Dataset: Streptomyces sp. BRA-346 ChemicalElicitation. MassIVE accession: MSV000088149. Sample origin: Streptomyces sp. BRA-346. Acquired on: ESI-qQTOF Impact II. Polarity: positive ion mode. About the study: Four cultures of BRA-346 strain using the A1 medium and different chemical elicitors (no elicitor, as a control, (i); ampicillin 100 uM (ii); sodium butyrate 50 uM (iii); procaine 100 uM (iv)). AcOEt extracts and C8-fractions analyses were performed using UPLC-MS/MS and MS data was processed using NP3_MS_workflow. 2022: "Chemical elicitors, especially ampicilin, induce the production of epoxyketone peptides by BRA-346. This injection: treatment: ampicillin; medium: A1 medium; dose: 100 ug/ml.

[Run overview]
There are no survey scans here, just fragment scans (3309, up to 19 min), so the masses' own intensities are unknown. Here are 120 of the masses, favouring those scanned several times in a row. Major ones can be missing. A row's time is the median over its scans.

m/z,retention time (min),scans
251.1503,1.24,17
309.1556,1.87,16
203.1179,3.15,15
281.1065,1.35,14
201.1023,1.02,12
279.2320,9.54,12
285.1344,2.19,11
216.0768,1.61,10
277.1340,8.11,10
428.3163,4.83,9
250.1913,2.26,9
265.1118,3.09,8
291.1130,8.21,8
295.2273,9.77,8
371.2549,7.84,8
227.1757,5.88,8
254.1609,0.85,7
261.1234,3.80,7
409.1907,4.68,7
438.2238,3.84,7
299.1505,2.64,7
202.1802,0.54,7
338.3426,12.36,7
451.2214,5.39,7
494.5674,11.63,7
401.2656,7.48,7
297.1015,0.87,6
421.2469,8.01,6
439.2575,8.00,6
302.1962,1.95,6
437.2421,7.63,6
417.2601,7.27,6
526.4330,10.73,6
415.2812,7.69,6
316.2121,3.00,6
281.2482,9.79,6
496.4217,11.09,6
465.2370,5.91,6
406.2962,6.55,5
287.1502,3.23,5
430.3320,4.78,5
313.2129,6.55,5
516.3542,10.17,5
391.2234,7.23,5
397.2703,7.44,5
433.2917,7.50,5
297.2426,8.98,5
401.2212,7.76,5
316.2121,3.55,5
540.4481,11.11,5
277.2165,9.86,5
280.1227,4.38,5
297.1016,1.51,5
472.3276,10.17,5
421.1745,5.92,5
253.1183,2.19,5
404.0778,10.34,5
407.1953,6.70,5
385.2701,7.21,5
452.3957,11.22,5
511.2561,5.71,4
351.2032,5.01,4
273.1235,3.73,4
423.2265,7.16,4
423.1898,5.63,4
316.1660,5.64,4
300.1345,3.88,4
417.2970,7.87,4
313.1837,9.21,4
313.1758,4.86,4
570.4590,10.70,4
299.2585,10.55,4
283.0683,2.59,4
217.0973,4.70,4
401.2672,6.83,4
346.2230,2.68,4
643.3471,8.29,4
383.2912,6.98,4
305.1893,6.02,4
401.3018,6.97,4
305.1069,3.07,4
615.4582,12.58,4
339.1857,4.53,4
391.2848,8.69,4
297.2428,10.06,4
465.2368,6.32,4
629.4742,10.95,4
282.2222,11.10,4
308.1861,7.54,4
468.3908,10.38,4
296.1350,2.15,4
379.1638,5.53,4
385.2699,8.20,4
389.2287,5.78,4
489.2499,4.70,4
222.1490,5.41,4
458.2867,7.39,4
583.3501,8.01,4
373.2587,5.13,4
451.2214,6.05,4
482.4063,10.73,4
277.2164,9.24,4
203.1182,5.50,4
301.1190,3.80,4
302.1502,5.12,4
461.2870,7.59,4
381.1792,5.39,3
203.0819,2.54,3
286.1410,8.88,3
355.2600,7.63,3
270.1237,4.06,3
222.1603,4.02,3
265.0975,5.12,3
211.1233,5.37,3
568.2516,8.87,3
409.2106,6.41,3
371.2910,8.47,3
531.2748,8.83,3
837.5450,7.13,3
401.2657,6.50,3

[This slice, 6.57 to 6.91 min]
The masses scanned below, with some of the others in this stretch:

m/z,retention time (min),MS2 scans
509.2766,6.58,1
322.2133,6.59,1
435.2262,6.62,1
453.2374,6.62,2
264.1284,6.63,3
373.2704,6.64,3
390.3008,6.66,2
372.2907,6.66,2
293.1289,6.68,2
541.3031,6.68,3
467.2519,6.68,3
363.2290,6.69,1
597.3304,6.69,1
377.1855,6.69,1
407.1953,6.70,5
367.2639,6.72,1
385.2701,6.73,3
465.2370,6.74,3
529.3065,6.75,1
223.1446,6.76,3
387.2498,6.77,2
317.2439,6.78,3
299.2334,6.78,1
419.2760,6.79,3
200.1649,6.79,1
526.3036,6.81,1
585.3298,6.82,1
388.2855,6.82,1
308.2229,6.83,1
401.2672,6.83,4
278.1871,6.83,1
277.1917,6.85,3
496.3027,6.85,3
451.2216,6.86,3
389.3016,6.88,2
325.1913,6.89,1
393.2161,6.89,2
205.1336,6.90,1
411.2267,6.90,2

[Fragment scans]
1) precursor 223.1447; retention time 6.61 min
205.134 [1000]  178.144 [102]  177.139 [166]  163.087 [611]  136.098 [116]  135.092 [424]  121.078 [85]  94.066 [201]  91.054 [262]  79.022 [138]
Composition C12H19N2O2+; not identified further. (p = 0.99).
Peaks:
91.054: C7H7+
94.066: C6H8N+
135.092: C8H11N2+
163.087: C9H11N2O+
177.139: C11H17N2+
205.134: C12H17N2O+

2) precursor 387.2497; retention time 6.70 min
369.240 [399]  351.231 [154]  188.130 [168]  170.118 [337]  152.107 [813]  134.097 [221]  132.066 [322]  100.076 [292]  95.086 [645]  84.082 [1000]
Best ion formula, uncertain: C19H35N2O6+. (p = 0.89).
Peaks:
84.082: C5H10N+
95.086: C7H11+
100.076: C5H10NO+
132.066: C5H10NO3+
134.097: C9H12N+
152.107: C9H14NO+
170.118: C9H16NO2+
351.231: C19H31N2O4+
369.240: C19H33N2O5+

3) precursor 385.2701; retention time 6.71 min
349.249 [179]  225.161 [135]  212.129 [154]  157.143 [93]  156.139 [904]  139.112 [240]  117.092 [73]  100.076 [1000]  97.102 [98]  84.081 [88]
Composition C20H37N2O5+; not identified further. (p = 0.96).
Peaks:
84.081: C5H10N+
97.102: C7H13+
100.076: C5H10NO+
117.092: C6H13O2+
139.112: C9H15O+
156.139: C9H18NO+
212.129: C11H18NO3+
225.161: C12H21N2O2+
349.249: C20H33N2O3+

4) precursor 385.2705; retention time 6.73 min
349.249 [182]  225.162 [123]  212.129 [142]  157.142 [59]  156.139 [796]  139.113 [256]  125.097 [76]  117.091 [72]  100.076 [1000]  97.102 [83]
Composition C20H37N2O5+; not identified further. (p = 0.96).
Peaks:
97.102: C7H13+
100.076: C5H10NO+
117.091: C6H13O2+
125.097: C8H13O+
139.113: C9H15O+
156.139: C9H18NO+
212.129: C11H18NO3+
225.162: C12H21N2O2+
349.249: C20H33N2O3+

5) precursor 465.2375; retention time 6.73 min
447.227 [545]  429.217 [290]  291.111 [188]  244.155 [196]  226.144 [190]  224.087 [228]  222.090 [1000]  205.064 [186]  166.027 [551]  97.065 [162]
Precursor loses H2O to 447.227, 2 H2O to 429.217. Small ions: 97.065 C6H9O+.

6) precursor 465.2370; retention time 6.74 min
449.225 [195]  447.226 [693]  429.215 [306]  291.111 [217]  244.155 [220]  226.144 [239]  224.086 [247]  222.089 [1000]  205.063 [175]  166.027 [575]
No annotation.

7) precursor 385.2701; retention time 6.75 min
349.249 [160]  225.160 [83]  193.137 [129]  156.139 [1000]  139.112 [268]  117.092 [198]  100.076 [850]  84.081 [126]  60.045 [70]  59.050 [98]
Composition C20H37N2O5+; not identified further. (p = 0.96).
Peaks:
59.050: C3H7O+
60.045: C2H6NO+
84.081: C5H10N+
100.076: C5H10NO+
117.092: C6H13O2+
139.112: C9H15O+
156.139: C9H18NO+
225.160: C12H21N2O2+
349.249: C20H33N2O3+

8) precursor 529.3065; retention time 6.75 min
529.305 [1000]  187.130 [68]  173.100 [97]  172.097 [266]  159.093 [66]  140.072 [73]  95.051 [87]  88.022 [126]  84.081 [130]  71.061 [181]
Small ions: 84.081 C5H10N+, 71.061 C3H7N2+. Possible markers: 84.081 (lysine or pipecolate immonium).

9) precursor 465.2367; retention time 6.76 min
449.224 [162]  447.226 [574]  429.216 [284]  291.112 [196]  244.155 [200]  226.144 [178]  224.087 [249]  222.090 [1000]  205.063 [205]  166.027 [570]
Tentative formulas, best first: C25H34N2NaO5+ 0.10. Precursor loses H2O to 447.226, 2 H2O to 429.216.

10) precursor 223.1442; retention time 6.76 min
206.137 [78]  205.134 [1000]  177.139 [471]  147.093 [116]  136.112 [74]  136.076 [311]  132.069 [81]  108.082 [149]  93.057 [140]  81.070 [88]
Composition C12H19N2O2+; not identified further. (p = 1.00).
Peaks:
81.070: C6H9+
93.057: C6H7N+•
108.082: C7H10N+
136.076: C8H10NO+
136.112: C9H14N+
147.093: C9H11N2+
177.139: C11H17N2+
205.134: C12H17N2O+

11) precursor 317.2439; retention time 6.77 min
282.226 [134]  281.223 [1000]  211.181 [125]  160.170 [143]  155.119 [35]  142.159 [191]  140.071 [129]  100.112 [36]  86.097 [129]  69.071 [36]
Likely formula C16H32N2O4 ([M+H]+, ion C16H33N2O4+). (p = 0.99). Class: Carboxylic acids and derivatives.
Peaks:
86.097: C5H12N+
140.071: C7H10NO2+
142.159: C9H20N+
160.170: C9H22NO+
211.181: C12H23N2O+
281.223: C16H29N2O2+

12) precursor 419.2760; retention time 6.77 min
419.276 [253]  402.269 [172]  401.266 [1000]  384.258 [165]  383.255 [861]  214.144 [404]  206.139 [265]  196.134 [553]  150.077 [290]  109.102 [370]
Best ion formula, uncertain: C20H39N2O7+. (p = 0.81).
Peaks:
109.102: C8H13+
150.077: C5H12NO4+
196.134: C11H18NO2+
206.139: C9H20NO4+
214.144: C11H20NO3+
383.255: C20H35N2O5+
401.266: C20H37N2O6+
419.276: precursor

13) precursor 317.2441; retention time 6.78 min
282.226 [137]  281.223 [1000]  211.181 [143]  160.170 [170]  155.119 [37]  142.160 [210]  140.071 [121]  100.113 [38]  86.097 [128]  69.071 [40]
Likely formula C16H32N2O4 ([M+H]+, ion C16H33N2O4+). (p = 0.99). Class: Carboxylic acids and derivatives.
Peaks:
69.071: C5H9+
86.097: C5H12N+
140.071: C7H10NO2+
142.160: C9H20N+
160.170: C9H22NO+
211.181: C12H23N2O+
281.223: C16H29N2O2+

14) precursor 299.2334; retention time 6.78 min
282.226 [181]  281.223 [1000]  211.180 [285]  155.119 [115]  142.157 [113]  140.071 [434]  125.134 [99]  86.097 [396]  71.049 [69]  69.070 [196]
Comes out with scan 11, and together they fit one molecule, C16H32N2O4, as [M+H]+ there and [M+H-H2O]+ here. The ion is then C16H31N2O3+.
Peaks:
69.070: C5H9+
71.049: C4H7O+
86.097: C5H12N+
140.071: C7H10NO2+
155.119: C8H15N2O+
281.223: C16H29N2O2+

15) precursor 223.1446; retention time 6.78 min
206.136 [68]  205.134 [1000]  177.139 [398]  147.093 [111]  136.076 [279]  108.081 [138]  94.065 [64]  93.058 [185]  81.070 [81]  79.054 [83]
Composition C12H19N2O2+; not identified further. (p = 1.00).
Peaks:
79.054: C6H7+
81.070: C6H9+
93.058: C6H7N+•
94.065: C6H8N+
108.081: C7H10N+
136.076: C8H10NO+
147.093: C9H11N2+
177.139: C11H17N2+
205.134: C12H17N2O+

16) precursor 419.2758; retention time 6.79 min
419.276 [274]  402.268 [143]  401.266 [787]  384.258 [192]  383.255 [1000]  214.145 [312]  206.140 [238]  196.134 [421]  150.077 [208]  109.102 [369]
Best ion formula, uncertain: C20H39N2O7+. (p = 0.81).
Peaks:
109.102: C8H13+
150.077: C5H12NO4+
196.134: C11H18NO2+
206.140: C9H20NO4+
214.145: C11H20NO3+
383.255: C20H35N2O5+
401.266: C20H37N2O6+
419.276: precursor

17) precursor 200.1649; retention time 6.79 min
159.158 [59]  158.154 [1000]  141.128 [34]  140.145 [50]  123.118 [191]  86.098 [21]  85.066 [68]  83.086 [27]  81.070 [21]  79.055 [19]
Composition C11H22NO2+; not identified further. (p = 1.00).
Peaks:
85.066: C5H9O+
123.118: C9H15+
158.154: C9H20NO+

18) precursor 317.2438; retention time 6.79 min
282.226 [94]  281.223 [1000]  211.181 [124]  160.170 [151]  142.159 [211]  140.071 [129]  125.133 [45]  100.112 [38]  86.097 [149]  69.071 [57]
Likely formula C16H32N2O4 ([M+H]+, ion C16H33N2O4+). (p = 0.99).
Peaks:
69.071: C5H9+
86.097: C5H12N+
125.133: C9H17+
140.071: C7H10NO2+
142.159: C9H20N+
160.170: C9H22NO+
211.181: C12H23N2O+
281.223: C16H29N2O2+

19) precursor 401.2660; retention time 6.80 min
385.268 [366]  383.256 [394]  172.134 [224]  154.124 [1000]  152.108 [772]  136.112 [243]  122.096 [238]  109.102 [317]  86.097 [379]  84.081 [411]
Likely formula C20H36N2O6 ([M+H]+, ion C20H37N2O6+). (p = 0.74).
Peaks:
84.081: C5H10N+
86.097: C5H12N+
109.102: C8H13+
136.112: C9H14N+
152.108: C9H14NO+
154.124: C9H16NO+
172.134: C9H18NO2+
383.256: C20H35N2O5+
Candidates for C20H36N2O6 [M+H]+, with the chance of each:
CC(C)CCCCC(=O)NC(CO)C(=O)NC(CC(C)C)C(=O)C1(CO)CO1: 42%
none of these: 58%

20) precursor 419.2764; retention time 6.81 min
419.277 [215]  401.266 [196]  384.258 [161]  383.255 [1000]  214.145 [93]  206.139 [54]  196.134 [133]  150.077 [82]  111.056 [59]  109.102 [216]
Likely formula C20H38N2O7 ([M+H]+, ion C20H39N2O7+). (p = 0.84).
Peaks:
109.102: C8H13+
111.056: C5H7N2O+
150.077: C5H12NO4+
196.134: C11H18NO2+
206.139: C9H20NO4+
214.145: C11H20NO3+
383.255: C20H35N2O5+
401.266: C20H37N2O6+
419.277: precursor

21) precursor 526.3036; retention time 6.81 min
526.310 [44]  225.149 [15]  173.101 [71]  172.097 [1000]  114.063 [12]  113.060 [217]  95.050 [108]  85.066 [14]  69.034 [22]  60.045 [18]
Best ion formula, uncertain: C27H44NO9+. (p = 0.66).
Peaks:
95.050: C6H7O+
113.060: C6H9O2+
172.097: C8H14NO3+

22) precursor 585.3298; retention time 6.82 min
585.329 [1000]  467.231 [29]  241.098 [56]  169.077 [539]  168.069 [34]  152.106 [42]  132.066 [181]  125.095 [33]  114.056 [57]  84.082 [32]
Small ions: 132.066 C5H10NO3+, 114.056 C5H8NO2+.

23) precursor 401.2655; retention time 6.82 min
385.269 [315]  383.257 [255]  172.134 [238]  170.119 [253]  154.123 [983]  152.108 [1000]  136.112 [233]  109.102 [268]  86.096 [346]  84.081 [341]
Best ion formula, uncertain: C20H37N2O6+. (p = 0.74).
Peaks:
84.081: C5H10N+
86.096: C5H12N+
109.102: C8H13+
136.112: C9H14N+
152.108: C9H14NO+
154.123: C9H16NO+
170.119: C9H16NO2+
172.134: C9H18NO2+
383.257: C20H35N2O5+

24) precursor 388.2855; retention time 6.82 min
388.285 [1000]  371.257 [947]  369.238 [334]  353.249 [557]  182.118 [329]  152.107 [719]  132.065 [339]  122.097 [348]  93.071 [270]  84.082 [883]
Best ion formula, uncertain: C24H38NO3+. (p = 0.84).
Peaks:
84.082: C5H10N+
93.071: C7H9+
122.097: C8H12N+
132.065: C5H10NO3+
152.107: C9H14NO+
182.118: C10H16NO2+
353.249: C24H33O2+
388.285: precursor
Candidates for C24H34O3 [M+NH4]+, with the chance of each:
Rimexolone, CCC(=O)C1(C)C(C)CC2C3CCC4=CC(=O)C=CC4(C)C3C(O)CC21C: 7%
3-Oxo-5beta-chola-7,9(11)-dien-24-oic Acid, CC(CCC(=O)O)C1CCC2C3=CCC4CC(=O)CCC4(C)C3=CCC21C: 4%
none of these: 89%

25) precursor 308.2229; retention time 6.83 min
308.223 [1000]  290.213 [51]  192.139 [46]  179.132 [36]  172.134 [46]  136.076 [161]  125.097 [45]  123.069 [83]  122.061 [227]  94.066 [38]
Likely formula C18H29NO3 ([M+H]+, ion C18H30NO3+). (p = 0.96). Class: Pyridines and derivatives.
Peaks:
94.066: C6H8N+
122.061: C7H8NO+
123.069: C7H9NO+•
125.097: C8H13O+
136.076: C8H10NO+
172.134: C9H18NO2+
179.132: C11H17NO+•
192.139: C12H18NO+
290.213: C18H28NO2+
308.223: precursor
Candidates for C18H29NO3 [M+H]+, with the chance of each:
1-hydroxy-12-(5-hydroxy-6-methylpyridin-2-yl)dodecan-6-one, Cc1nc(CCCCCCC(=O)CCCCCO)ccc1O: 25%
Cc1ccc(O)c(CCCCCCCCCCCC(=O)O)n1 (in silico): 5%
none of these: 70%

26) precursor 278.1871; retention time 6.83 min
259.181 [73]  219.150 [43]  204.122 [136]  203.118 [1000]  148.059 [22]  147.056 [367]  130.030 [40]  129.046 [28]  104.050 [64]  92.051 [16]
Tentative formulas, best first: C15H24N3O2+ 0.73. If right, neutral C15H23N3O2, [M+H]+. If C15H24N3O2+: assigned ions: 219.150 C13H19N2O+, 203.118 C12H15N2O+, 147.056 C8H7N2O+, 104.050 C7H6N+.

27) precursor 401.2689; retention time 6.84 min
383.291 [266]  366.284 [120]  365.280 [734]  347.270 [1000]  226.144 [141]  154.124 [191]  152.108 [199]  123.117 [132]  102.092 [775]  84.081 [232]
Small ions: 154.124 C9H16NO+, 152.108 C9H14NO+, 123.117 C9H15+, 102.092 C5H12NO+, 84.081 C5H10N+. Possible markers: 84.081 (lysine or pipecolate immonium).

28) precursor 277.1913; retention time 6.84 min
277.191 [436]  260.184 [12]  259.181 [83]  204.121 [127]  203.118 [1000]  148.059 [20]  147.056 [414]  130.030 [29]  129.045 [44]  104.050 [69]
Likely formula C16H24N2O2 ([M+H]+, ion C16H25N2O2+). (p = 0.99).
Peaks:
104.050: C7H6N+
129.045: C8H5N2+
147.056: C8H7N2O+
203.118: C12H15N2O+
259.181: C16H23N2O+
277.191: precursor
Candidates for C16H24N2O2 [M+H]+, with the chance of each:
CCCCN(CCCC)C(=N)c1ccccc1C(=O)O (in silico): 14%
CCCCN(C=Nc1ccccc1C(=O)O)CCCC (in silico): 5%
3,3-dibutoxyisoindol-1-amine, CCCCOC1(OCCCC)N=C(N)c2ccccc21: 4%
none of these: 77%

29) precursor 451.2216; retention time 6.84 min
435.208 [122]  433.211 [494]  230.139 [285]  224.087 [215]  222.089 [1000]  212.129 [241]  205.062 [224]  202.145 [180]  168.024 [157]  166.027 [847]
Precursor loses H2O to 433.211.

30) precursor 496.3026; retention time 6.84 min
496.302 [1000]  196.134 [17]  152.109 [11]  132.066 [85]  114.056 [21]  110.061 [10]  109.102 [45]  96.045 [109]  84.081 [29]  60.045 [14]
Tentative formulas, best first: C25H42N3O7+ 0.26. Small ions: 132.066 C5H10NO3+, 114.056 C5H8NO2+, 110.061 C6H8NO+, 109.102 C8H13+, 84.081 C5H10N+, 60.045 C2H6NO+. Possible markers: 84.081 (lysine or pipecolate immonium).

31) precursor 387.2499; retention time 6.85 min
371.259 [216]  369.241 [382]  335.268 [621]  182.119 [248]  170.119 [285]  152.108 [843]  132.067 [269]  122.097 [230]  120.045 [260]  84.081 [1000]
Likely formula C19H34N2O6 ([M+H]+, ion C19H35N2O6+). (p = 0.77).
Peaks:
84.081: C5H10N+
120.045: C7H6NO+
122.097: C8H12N+
132.067: C5H10NO3+
152.108: C9H14NO+
170.119: C9H16NO2+
182.119: C10H16NO2+
369.241: C19H33N2O5+
Candidates for C19H34N2O6 [M+H]+, with the chance of each:
C=C(C)CC(NC(=O)C(CO)NC(=O)CCCC(C)C)C(O)C1(CO)CO1 (in silico): 6%
CCCCCCC(=O)NC(CO)C(=O)NC(CC(C)C)C(=O)C1(CO)CO1: 5%
none of these: 89%

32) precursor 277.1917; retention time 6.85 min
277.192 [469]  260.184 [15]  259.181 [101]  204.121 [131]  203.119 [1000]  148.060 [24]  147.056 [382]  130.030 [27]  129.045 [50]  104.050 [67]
Likely formula C16H24N2O2 ([M+H]+, ion C16H25N2O2+). (p = 0.99).
Peaks:
104.050: C7H6N+
129.045: C8H5N2+
147.056: C8H7N2O+
203.119: C12H15N2O+
259.181: C16H23N2O+
277.192: precursor
Candidates for C16H24N2O2 [M+H]+, with the chance of each:
CCCCN(CCCC)C(=N)c1ccccc1C(=O)O (in silico): 14%
CCCCN(C=Nc1ccccc1C(=O)O)CCCC (in silico): 5%
3,3-dibutoxyisoindol-1-amine, CCCCOC1(OCCCC)N=C(N)c2ccccc21: 4%
none of these: 77%

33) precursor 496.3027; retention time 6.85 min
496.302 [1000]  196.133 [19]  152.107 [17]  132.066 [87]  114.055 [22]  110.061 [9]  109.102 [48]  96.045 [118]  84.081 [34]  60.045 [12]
Small ions: 132.066 C5H10NO3+, 114.055 C5H8NO2+, 110.061 C6H8NO+, 109.102 C8H13+, 84.081 C5H10N+, 60.045 C2H6NO+. Possible markers: 84.081 (lysine or pipecolate immonium).

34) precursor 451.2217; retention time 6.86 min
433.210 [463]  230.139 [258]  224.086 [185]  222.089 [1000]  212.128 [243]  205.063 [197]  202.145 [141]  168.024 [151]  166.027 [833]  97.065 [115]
No confident match or formula.

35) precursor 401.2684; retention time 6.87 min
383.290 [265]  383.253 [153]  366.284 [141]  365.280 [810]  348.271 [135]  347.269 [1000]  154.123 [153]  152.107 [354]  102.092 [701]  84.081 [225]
Small ions: 154.123 C9H16NO+, 84.081 C5H10N+. Possible markers: 84.081 (lysine or pipecolate immonium).

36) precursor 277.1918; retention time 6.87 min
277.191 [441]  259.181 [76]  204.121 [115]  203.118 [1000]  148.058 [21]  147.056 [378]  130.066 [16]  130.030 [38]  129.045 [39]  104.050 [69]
Likely formula C16H24N2O2 ([M+H]+, ion C16H25N2O2+). (p = 0.99).
Peaks:
104.050: C7H6N+
147.056: C8H7N2O+
203.118: C12H15N2O+
259.181: C16H23N2O+
277.191: precursor
Candidates for C16H24N2O2 [M+H]+, with the chance of each:
CCCCN(CCCC)C(=N)c1ccccc1C(=O)O (in silico): 14%
CCCCN(C=Nc1ccccc1C(=O)O)CCCC (in silico): 5%
3,3-dibutoxyisoindol-1-amine, CCCCOC1(OCCCC)N=C(N)c2ccccc21: 4%
none of these: 77%

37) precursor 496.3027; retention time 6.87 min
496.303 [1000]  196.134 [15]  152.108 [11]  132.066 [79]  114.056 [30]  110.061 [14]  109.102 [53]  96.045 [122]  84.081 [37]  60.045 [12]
Tentative formulas, best first: C25H42N3O7+ 0.28. Small ions: 152.108 C9H14NO+, 132.066 C5H10NO3+, 114.056 C5H8NO2+, 110.061 C6H8NO+, 109.102 C8H13+, 96.045 C5H6NO+, 84.081 C5H10N+, 60.045 C2H6NO+. Possible markers: 84.081 (lysine or pipecolate immonium).

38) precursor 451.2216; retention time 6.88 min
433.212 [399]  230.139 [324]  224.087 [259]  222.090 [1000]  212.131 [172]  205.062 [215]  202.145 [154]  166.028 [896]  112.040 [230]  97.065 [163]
Tentative formulas, best first: C26H31N2O5+ 0.34. Precursor loses H2O to 433.212. Small ions: 112.040 C5H6NO2+.

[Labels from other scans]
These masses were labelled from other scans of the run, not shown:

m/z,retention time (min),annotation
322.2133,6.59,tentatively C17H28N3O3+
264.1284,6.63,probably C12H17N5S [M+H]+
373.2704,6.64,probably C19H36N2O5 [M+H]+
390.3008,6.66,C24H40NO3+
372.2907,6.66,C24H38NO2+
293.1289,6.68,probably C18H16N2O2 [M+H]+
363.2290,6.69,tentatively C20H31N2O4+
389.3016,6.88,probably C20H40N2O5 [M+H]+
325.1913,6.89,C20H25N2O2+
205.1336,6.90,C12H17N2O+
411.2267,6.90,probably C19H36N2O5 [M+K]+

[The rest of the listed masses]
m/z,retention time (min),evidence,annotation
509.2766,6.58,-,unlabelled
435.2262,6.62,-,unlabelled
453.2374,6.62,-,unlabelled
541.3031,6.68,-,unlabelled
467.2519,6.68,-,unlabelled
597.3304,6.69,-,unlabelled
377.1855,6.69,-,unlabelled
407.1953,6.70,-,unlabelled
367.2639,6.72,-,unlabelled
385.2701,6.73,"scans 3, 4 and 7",C20H37N2O5+
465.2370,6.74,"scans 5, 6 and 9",unlabelled
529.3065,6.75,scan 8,unlabelled
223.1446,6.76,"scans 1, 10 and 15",C12H19N2O2+
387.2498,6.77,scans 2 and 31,probably C19H34N2O6 [M+H]+
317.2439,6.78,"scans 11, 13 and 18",probably C16H32N2O4 [M+H]+
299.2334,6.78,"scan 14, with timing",probably [M+H-H2O]+ of the molecule that gives 317.2439 (C16H32N2O4)
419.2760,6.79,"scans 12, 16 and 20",probably C20H38N2O7 [M+H]+
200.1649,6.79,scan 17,C11H22NO2+
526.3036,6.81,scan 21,tentatively C27H44NO9+
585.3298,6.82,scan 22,unlabelled
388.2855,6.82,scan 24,tentatively C24H38NO3+
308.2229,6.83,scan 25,probably C18H29NO3 [M+H]+
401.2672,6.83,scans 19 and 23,probably C20H36N2O6 [M+H]+
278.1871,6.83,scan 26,unlabelled
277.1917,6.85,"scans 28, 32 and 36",probably C16H24N2O2 [M+H]+
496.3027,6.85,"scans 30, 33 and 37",unlabelled
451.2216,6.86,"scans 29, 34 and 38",unlabelled
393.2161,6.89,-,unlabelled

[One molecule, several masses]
- At 6.78 min, 2 masses probably come from one molecule, C16H32N2O4: 317.2439 [M+H]+ and 299.2334 [M+H-H2O]+.